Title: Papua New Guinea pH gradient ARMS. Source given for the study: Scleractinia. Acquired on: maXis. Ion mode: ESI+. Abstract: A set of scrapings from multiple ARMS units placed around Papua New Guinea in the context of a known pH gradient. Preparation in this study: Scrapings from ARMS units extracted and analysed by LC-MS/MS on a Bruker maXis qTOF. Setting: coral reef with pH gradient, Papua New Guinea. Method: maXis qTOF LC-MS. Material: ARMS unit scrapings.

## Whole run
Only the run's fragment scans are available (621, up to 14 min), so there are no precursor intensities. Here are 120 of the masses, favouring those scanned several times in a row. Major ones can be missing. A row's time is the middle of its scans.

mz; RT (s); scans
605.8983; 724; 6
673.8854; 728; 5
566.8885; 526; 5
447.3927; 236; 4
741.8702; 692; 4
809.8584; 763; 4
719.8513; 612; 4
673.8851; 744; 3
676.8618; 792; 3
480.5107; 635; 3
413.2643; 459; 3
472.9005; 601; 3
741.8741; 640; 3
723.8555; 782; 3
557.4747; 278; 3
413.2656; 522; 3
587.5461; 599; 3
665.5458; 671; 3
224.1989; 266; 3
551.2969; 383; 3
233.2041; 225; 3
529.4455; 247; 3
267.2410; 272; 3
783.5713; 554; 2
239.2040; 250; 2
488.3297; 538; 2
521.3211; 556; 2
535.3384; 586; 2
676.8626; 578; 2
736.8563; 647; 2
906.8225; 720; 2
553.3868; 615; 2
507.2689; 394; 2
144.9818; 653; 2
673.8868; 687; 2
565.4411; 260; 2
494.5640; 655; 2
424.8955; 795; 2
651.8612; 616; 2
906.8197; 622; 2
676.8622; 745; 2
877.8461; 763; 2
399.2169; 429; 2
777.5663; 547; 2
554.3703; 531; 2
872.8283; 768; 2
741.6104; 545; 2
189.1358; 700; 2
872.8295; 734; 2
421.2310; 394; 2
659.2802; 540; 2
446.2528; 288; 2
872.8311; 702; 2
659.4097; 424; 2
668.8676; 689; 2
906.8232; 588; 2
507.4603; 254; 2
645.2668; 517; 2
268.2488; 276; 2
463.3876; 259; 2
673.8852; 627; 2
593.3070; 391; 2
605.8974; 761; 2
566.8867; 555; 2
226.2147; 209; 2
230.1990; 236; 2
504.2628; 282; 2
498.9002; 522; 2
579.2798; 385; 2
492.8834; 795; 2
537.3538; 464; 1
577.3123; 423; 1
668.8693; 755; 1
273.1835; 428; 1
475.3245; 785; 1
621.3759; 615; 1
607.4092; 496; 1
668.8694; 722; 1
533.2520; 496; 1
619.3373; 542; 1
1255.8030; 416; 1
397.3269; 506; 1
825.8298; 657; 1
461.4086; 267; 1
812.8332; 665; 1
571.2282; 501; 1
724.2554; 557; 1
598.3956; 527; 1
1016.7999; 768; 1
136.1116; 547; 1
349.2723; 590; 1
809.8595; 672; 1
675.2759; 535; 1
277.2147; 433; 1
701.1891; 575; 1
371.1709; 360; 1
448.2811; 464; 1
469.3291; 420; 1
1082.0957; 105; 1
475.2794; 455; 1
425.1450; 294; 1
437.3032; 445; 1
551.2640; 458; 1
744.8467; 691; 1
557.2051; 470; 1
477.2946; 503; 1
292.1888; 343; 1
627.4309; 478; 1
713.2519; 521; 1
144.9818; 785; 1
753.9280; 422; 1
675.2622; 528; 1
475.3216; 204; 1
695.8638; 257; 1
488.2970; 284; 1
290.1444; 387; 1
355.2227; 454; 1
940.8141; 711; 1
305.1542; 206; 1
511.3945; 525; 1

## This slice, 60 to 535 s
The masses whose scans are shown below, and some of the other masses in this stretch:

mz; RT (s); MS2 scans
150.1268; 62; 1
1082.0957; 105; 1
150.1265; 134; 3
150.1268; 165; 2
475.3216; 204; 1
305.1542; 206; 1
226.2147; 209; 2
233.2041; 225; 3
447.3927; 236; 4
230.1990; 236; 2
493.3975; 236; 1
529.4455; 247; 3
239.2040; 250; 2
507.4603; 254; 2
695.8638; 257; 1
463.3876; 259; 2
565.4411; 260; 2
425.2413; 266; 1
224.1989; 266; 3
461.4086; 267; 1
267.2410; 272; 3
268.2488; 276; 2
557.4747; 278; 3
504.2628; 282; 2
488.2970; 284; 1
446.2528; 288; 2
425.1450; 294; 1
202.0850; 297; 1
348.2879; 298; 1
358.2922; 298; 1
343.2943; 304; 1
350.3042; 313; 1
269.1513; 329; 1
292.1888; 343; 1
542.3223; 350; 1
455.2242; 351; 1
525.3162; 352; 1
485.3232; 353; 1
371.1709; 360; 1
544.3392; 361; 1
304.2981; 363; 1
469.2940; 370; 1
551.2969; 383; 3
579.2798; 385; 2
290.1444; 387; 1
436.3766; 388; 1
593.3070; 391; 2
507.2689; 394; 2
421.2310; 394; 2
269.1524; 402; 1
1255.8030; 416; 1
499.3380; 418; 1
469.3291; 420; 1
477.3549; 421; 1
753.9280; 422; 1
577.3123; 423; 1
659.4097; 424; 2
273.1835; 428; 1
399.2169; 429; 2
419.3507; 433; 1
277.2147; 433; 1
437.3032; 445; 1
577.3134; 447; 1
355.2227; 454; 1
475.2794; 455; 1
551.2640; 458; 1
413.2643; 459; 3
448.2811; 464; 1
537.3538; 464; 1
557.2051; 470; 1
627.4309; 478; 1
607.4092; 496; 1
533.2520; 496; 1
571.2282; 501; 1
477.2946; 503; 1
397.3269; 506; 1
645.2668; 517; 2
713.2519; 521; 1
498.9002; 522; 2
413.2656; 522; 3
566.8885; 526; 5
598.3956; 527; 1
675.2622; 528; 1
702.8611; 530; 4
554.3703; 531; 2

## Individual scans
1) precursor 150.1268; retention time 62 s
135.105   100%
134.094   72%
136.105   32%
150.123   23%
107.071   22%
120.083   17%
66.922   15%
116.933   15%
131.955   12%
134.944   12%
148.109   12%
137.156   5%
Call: Best ion formula, uncertain: C10H16N+. This scan alone may not settle the call. Some main peaks are unassigned, so the spectrum may be mixed.

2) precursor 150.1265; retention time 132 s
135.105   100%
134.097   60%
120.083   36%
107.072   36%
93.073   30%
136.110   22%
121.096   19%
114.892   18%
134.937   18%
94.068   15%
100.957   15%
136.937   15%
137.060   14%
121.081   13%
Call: Best ion formula, uncertain: C10H16N+. This scan alone may not settle the call. Some main peaks are unassigned, so the spectrum may be mixed.

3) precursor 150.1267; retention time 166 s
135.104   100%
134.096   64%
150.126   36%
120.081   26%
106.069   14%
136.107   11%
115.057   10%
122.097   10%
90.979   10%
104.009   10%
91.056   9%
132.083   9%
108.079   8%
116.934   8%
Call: The ion is C10H16N+. This scan alone may not settle the call. Confidence 0.98.
Annotated peaks:
150.126 C10H16N+ precursor
134.096 C9H12N+ loss of CH4
122.097 C8H12N+ loss of C2H4
120.081 C8H10N+ loss of C2H6
108.079 C7H10N+ loss of C3H6

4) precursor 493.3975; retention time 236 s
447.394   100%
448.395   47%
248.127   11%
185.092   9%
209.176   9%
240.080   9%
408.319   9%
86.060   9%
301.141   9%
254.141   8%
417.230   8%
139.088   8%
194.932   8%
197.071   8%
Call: Best ion formula, uncertain: C29H53N2O4+. This scan alone may not settle the call. Confidence 0.73.
Annotated peaks:
447.394 C28H51N2O2+ loss of CH2O2
248.127 C14H18NO3+
185.092 C8H13N2O3+
139.088 C7H11N2O+
86.060 C4H8NO+

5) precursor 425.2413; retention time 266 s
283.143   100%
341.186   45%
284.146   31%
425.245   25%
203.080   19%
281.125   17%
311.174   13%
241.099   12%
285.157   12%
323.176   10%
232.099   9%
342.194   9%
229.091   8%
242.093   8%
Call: C25H33N2O4+; most likely C25H32N2O4 as [M+H]+. No structure assigned. This scan alone may not settle the call. Confidence 0.77.
Annotated peaks:
425.245 C25H33N2O4+ precursor
323.176 C20H23N2O2+ loss of C5H10O2
311.174 C19H23N2O2+ loss of C6H10O2
285.157 C17H21N2O2+ loss of C8H12O2
283.143 C17H19N2O2+ loss of C8H14O2
281.125 C17H17N2O2+ loss of C8H16O2
241.099 C14H13N2O2+ loss of C11H20O2
203.080 C11H11N2O2+

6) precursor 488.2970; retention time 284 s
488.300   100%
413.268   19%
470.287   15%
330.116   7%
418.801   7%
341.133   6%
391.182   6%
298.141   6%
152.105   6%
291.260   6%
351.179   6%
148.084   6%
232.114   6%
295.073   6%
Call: Best ion formula, uncertain: C26H43NNaO6+. Confidence 0.66.
Annotated peaks:
488.300 C26H43NNaO6+ precursor
470.287 C26H41NNaO5+ loss of H2O
298.141 C16H21NNaO3+ loss of C10H22O3
232.114 C8H19NNaO5+

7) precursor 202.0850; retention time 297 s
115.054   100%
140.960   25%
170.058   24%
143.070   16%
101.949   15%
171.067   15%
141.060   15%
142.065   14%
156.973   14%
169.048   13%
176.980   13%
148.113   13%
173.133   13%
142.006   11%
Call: Best ion formula, uncertain: C12H12NO2+. Some main peaks are unassigned, so the spectrum may be mixed.

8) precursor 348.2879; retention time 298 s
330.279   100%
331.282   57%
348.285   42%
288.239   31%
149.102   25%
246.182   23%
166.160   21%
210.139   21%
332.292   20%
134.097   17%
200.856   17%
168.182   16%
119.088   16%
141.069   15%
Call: Best ion formula, uncertain: C22H38NO2+. Some main peaks are unassigned, so the spectrum may be mixed.

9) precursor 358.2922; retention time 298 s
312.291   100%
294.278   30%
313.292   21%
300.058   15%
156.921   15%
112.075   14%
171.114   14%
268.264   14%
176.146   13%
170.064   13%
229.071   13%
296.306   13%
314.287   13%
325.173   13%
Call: Best ion formula, uncertain: C20H40NO4+. This scan alone may not settle the call. Some main peaks are unassigned, so the spectrum may be mixed.

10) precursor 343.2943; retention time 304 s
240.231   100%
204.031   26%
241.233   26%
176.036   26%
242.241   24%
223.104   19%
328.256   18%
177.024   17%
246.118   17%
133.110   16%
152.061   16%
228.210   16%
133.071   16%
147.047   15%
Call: Best ion formula, uncertain: C19H39N2O3+. Some main peaks are unassigned, so the spectrum may be mixed.

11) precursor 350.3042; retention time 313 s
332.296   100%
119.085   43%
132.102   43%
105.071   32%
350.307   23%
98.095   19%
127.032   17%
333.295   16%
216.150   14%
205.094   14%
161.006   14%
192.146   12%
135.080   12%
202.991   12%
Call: Best ion formula, uncertain: C22H40NO2+.

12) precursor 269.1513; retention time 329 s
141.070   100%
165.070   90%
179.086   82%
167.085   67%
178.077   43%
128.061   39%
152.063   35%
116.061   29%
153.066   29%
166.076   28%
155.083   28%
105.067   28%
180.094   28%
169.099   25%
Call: Best ion formula, uncertain: C18H21O2+. This scan alone may not settle the call. Confidence 0.53.
Annotated peaks:
179.086 C14H11+ loss of C4H10O2
167.085 C13H11+ loss of C5H10O2
165.070 C13H9+ loss of C5H12O2
141.070 C11H9+ loss of C7H12O2

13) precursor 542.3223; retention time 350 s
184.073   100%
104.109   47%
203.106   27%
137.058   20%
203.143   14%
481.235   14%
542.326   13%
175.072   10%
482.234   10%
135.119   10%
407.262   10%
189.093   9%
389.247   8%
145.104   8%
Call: Tentatively the lipid LPC 20:5 (C28H48NO7P, [M+H]+). Confidence 0.57.
Annotated peaks:
542.326 C28H49NO7P+ precursor
203.143 C14H19O+
203.106 C13H15O2+
189.093 C12H13O2+
184.073 C5H15NO4P+
137.058 C8H9O2+

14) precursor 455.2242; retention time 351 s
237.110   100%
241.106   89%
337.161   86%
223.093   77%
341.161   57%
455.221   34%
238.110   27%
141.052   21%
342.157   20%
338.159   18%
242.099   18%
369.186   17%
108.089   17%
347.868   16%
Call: C21H36NaO9+; most likely C21H36O9 as [M+Na]+. No structure assigned. This scan alone may not settle the call. Confidence 0.81.
Annotated peaks:
455.221 C21H36NaO9+ precursor
341.161 C17H25O7+
141.052 C5H10NaO3+

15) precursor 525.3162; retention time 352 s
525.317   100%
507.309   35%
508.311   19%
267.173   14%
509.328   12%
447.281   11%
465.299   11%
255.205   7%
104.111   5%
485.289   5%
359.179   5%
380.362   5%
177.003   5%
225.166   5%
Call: Best ion formula, uncertain: C30H46NaO6+. This scan alone may not settle the call. Confidence 0.65.
Annotated peaks:
525.317 C30H46NaO6+ precursor
507.309 C30H44NaO5+ loss of H2O
447.281 C28H40NaO3+ loss of C2H6O3
359.179 C19H28NaO5+ loss of C11H18O

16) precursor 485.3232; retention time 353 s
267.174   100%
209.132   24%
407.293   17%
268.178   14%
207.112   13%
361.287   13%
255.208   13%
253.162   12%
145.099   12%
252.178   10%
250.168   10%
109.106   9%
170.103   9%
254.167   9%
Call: Best ion formula, uncertain: C30H45O5+. Confidence 0.54.
Annotated peaks:
407.293 C28H39O2+ loss of C2H6O3
361.287 C27H37+ loss of C3H8O5
267.174 C19H23O+
255.208 C19H27+
209.132 C16H17+
145.099 C11H13+

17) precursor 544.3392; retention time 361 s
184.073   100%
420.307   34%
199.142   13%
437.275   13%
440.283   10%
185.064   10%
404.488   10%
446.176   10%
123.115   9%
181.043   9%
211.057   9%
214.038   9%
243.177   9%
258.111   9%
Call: Best ion formula, uncertain: C28H51NO7P+. Confidence 0.57.
Annotated peaks:
440.283 C27H38NO4+
420.307 C25H42NO4+ loss of C3H9O3P
184.073 C5H15NO4P+
123.115 C9H15+

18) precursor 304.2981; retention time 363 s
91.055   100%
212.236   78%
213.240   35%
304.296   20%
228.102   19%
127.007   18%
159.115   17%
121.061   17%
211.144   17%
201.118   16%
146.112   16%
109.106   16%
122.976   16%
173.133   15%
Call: [M]+ of C21H38N; a weak lead is Benzododecinium, CCCCCCCCCCCC[N+](C)(C)Cc1ccccc1 or something close to it. Some main peaks are unassigned, so the spectrum may be mixed.

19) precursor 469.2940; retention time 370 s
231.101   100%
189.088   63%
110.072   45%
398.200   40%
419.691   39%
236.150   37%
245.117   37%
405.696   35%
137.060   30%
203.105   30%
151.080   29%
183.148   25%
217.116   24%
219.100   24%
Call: Best ion formula, uncertain: C29H41O5+. Confidence 0.57.
Annotated peaks:
245.117 C15H17O3+
231.101 C14H15O3+
219.100 C13H15O3+
203.105 C13H15O2+
189.088 C12H13O2+
137.060 C8H9O2+

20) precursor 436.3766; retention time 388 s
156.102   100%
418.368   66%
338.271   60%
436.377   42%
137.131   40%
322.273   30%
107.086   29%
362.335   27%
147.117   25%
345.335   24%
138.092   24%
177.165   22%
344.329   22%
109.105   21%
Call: Best ion formula, uncertain: C27H50NO3+. Confidence 0.85.
Annotated peaks:
436.377 C27H50NO3+ precursor
418.368 C27H48NO2+ loss of H2O
345.335 C21H45O3+ loss of C6H5N
344.329 C24H42N+ loss of C3H8O3
338.271 C20H36NO3+ loss of C7H14
322.273 C20H36NO2+ loss of C7H14O
177.165 C13H21+
156.102 C8H14NO2+
147.117 C11H15+
138.092 C8H12NO+
137.131 C10H17+
107.086 C8H11+
Ranked candidates for C27H46O3 [M+NH4]+:
7alpha,25-dihydroxycholesterol, CC(CCCC(C)(C)O)C1CCC2C3C(O)C=C4CC(O)CCC4(C)C3CCC12C 0.09
cholest-5-ene-3beta,7alpha,26-triol, CC(CO)CCCC(C)C1CCC2C3C(O)C=C4CC(O)CCC4(C)C3CCC12C 0.08
other 0.83

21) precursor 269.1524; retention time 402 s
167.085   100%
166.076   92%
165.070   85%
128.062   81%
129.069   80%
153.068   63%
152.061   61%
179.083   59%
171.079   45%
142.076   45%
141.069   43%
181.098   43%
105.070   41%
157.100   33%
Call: Best ion formula, uncertain: C18H21O2+. Confidence 0.79.
Annotated peaks:
179.083 C14H11+ loss of C4H10O2
171.079 C12H11O+ loss of C6H10O
167.085 C13H11+ loss of C5H10O2
165.070 C13H9+ loss of C5H12O2
157.100 C12H13+ loss of C6H8O2
153.068 C12H9+ loss of C6H12O2
141.069 C11H9+ loss of C7H12O2
129.069 C10H9+ loss of C8H12O2
105.070 C8H9+ loss of C10H12O2

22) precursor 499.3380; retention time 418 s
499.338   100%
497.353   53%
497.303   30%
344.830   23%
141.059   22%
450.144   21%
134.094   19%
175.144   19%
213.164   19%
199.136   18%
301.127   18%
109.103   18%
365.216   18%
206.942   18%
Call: Best ion formula, uncertain: C29H48NaO5+. This ion alone may not settle the call. Some main peaks are unassigned, so the spectrum may be mixed.

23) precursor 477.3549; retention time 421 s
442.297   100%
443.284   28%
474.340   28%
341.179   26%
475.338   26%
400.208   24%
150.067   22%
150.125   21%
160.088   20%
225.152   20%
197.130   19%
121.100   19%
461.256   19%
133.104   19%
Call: Best ion formula, uncertain: C29H49O5+. This scan alone may not settle the call. Some main peaks are unassigned, so the spectrum may be mixed.

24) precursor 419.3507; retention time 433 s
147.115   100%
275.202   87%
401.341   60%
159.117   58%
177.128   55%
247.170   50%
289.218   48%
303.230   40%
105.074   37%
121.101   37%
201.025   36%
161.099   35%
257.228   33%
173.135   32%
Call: Best ion formula, uncertain: C27H47O3+. Confidence 0.85.
Annotated peaks:
401.341 C27H45O2+ loss of H2O
303.230 C20H31O2+ loss of C7H16O
289.218 C19H29O2+ loss of C8H18O
275.202 C18H27O2+ loss of C9H20O
257.228 C19H29+ loss of C8H18O3
247.170 C16H23O2+ loss of C11H24O
177.128 C12H17O+
159.117 C12H15+
147.115 C11H15+
121.101 C9H13+
Ranked candidates for C27H46O3 [M+H]+:
7alpha,25-dihydroxycholesterol, CC(CCCC(C)(C)O)C1CCC2C3C(O)C=C4CC(O)CCC4(C)C3CCC12C 0.23
cholest-5-ene-3beta,7alpha,26-triol, CC(CO)CCCC(C)C1CCC2C3C(O)C=C4CC(O)CCC4(C)C3CCC12C 0.09
24S,25-dihydroxycholesterol, CC(CCC(O)C(C)(C)O)C1CCC2C3CC=C4CC(O)CCC4(C)C3CCC12C 0.06
(22R,7alpha)-dihydroxycholesterol, CC(C)CCC(O)C(C)C1CCC2C3C(O)C=C4CC(O)CCC4(C)C3CCC12C 0.05
other 0.57

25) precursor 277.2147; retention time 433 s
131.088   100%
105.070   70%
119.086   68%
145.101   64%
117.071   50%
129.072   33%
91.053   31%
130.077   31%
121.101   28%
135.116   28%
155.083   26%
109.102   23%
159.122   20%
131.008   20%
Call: Best ion formula, uncertain: C18H29O2+. Confidence 0.85.
Annotated peaks:
145.101 C11H13+ loss of C7H16O2
135.116 C10H15+ loss of C8H14O2
121.101 C9H13+ loss of C9H16O2
119.086 C9H11+ loss of C9H18O2
117.071 C9H9+ loss of C9H20O2
109.102 C8H13+ loss of C10H16O2
105.070 C8H9+ loss of C10H20O2
91.053 C7H7+ loss of C11H22O2

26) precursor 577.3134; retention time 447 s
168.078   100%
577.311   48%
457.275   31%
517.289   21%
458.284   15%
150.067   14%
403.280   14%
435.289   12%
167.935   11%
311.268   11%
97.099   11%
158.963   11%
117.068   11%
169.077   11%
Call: Best ion formula, uncertain: C33H46NaO7+. Confidence 0.54.
Annotated peaks:
577.311 C33H46NaO7+ precursor
517.289 C31H42NaO5+ loss of C2H4O2
97.099 C7H13+

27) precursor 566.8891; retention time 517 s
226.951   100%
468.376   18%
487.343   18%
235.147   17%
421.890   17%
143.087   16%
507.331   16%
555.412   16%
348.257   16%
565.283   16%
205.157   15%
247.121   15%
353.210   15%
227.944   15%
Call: Reads as salt cluster ion. This scan alone may not settle the call. Confidence 0.84.

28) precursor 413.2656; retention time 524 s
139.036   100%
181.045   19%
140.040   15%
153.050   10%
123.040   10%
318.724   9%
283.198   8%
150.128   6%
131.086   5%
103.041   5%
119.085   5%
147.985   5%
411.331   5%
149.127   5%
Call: Best ion formula, uncertain: C24H38NaO4+. Confidence 0.56.
Annotated peaks:
181.045 C7H10NaO4+
153.050 C6H10NaO3+
139.036 C5H8NaO3+
131.086 C10H11+
123.040 C5H8NaO2+
119.085 C9H11+

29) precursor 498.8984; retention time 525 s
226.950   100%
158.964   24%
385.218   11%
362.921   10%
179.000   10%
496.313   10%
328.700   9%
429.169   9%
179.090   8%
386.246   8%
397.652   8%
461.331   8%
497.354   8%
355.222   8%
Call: Reads as salt cluster ion. This scan alone may not settle the call. Confidence 0.70.

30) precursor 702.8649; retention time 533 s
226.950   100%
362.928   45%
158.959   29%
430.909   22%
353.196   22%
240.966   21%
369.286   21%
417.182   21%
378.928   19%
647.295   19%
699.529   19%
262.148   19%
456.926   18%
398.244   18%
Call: Reads as salt cluster ion. This scan alone may not settle the call. Confidence 0.68.

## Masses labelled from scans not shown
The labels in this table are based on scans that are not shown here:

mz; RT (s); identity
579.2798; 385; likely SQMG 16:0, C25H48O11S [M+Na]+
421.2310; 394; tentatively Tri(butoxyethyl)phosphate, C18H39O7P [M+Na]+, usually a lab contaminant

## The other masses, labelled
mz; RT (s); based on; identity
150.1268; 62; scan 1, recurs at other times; tentatively C10H16N+ (the spectrum may be mixed) (perhaps background, or a peak's tail)
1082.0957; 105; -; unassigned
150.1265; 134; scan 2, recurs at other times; tentatively C10H16N+ (the spectrum may be mixed) (perhaps background, or a peak's tail)
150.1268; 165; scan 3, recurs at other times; probably C10H16N+ (perhaps background, or a peak's tail)
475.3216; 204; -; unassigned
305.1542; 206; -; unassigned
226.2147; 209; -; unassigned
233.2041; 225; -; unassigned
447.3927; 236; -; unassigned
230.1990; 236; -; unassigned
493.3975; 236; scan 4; tentatively C29H53N2O4+
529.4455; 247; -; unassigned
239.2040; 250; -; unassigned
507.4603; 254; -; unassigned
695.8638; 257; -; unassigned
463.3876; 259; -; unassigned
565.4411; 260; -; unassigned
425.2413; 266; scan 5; probably C25H32N2O4 [M+H]+
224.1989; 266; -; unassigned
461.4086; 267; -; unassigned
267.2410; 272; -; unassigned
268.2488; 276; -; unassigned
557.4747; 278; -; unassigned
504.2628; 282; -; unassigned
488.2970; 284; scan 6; tentatively C26H43NNaO6+
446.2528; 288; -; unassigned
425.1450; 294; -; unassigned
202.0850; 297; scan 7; tentatively C12H12NO2+ (the spectrum may be mixed)
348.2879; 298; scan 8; tentatively C22H38NO2+ (the spectrum may be mixed)
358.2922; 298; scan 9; tentatively C20H40NO4+ (the spectrum may be mixed)
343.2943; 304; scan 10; tentatively C19H39N2O3+ (the spectrum may be mixed)
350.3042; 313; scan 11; tentatively C22H40NO2+
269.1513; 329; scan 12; tentatively C18H21O2+
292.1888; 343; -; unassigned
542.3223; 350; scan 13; tentatively LPC 20:5, C28H48NO7P [M+H]+
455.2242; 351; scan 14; probably C21H36O9 [M+Na]+
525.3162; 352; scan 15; tentatively C30H46NaO6+
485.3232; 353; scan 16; tentatively C30H45O5+
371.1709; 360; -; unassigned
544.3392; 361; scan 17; tentatively C28H51NO7P+
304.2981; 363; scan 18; tentatively Benzododecinium or an isomer, C21H38N [M]+ (the spectrum may be mixed), usually a lab contaminant
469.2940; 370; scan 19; tentatively C29H41O5+
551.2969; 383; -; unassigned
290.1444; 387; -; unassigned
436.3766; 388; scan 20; tentatively C27H50NO3+
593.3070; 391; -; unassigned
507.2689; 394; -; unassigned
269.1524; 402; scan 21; tentatively C18H21O2+
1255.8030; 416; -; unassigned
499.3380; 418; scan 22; tentatively C29H48NaO5+ (the spectrum may be mixed)
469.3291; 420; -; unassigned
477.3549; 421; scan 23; tentatively C29H49O5+ (the spectrum may be mixed)
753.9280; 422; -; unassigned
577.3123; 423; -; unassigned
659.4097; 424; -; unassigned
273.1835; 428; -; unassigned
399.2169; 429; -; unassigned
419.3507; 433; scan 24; tentatively C27H47O3+
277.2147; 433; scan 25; tentatively C18H29O2+
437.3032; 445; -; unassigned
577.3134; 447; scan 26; tentatively C33H46NaO7+
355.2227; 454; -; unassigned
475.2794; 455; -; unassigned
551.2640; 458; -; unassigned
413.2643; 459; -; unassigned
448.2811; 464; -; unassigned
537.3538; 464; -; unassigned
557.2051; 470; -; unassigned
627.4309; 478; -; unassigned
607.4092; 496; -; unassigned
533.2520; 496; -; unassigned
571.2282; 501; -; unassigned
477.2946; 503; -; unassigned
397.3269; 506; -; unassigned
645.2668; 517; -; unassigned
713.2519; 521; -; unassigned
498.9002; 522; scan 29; probably a salt cluster ion
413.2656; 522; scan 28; tentatively C24H38NaO4+
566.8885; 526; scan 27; probably a salt cluster ion
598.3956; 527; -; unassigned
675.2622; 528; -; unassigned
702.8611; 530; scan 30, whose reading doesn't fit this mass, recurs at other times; unassigned (perhaps background, or a peak's tail)
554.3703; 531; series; probably a PEG-type polymer or detergent, in a series with steps of C2H4O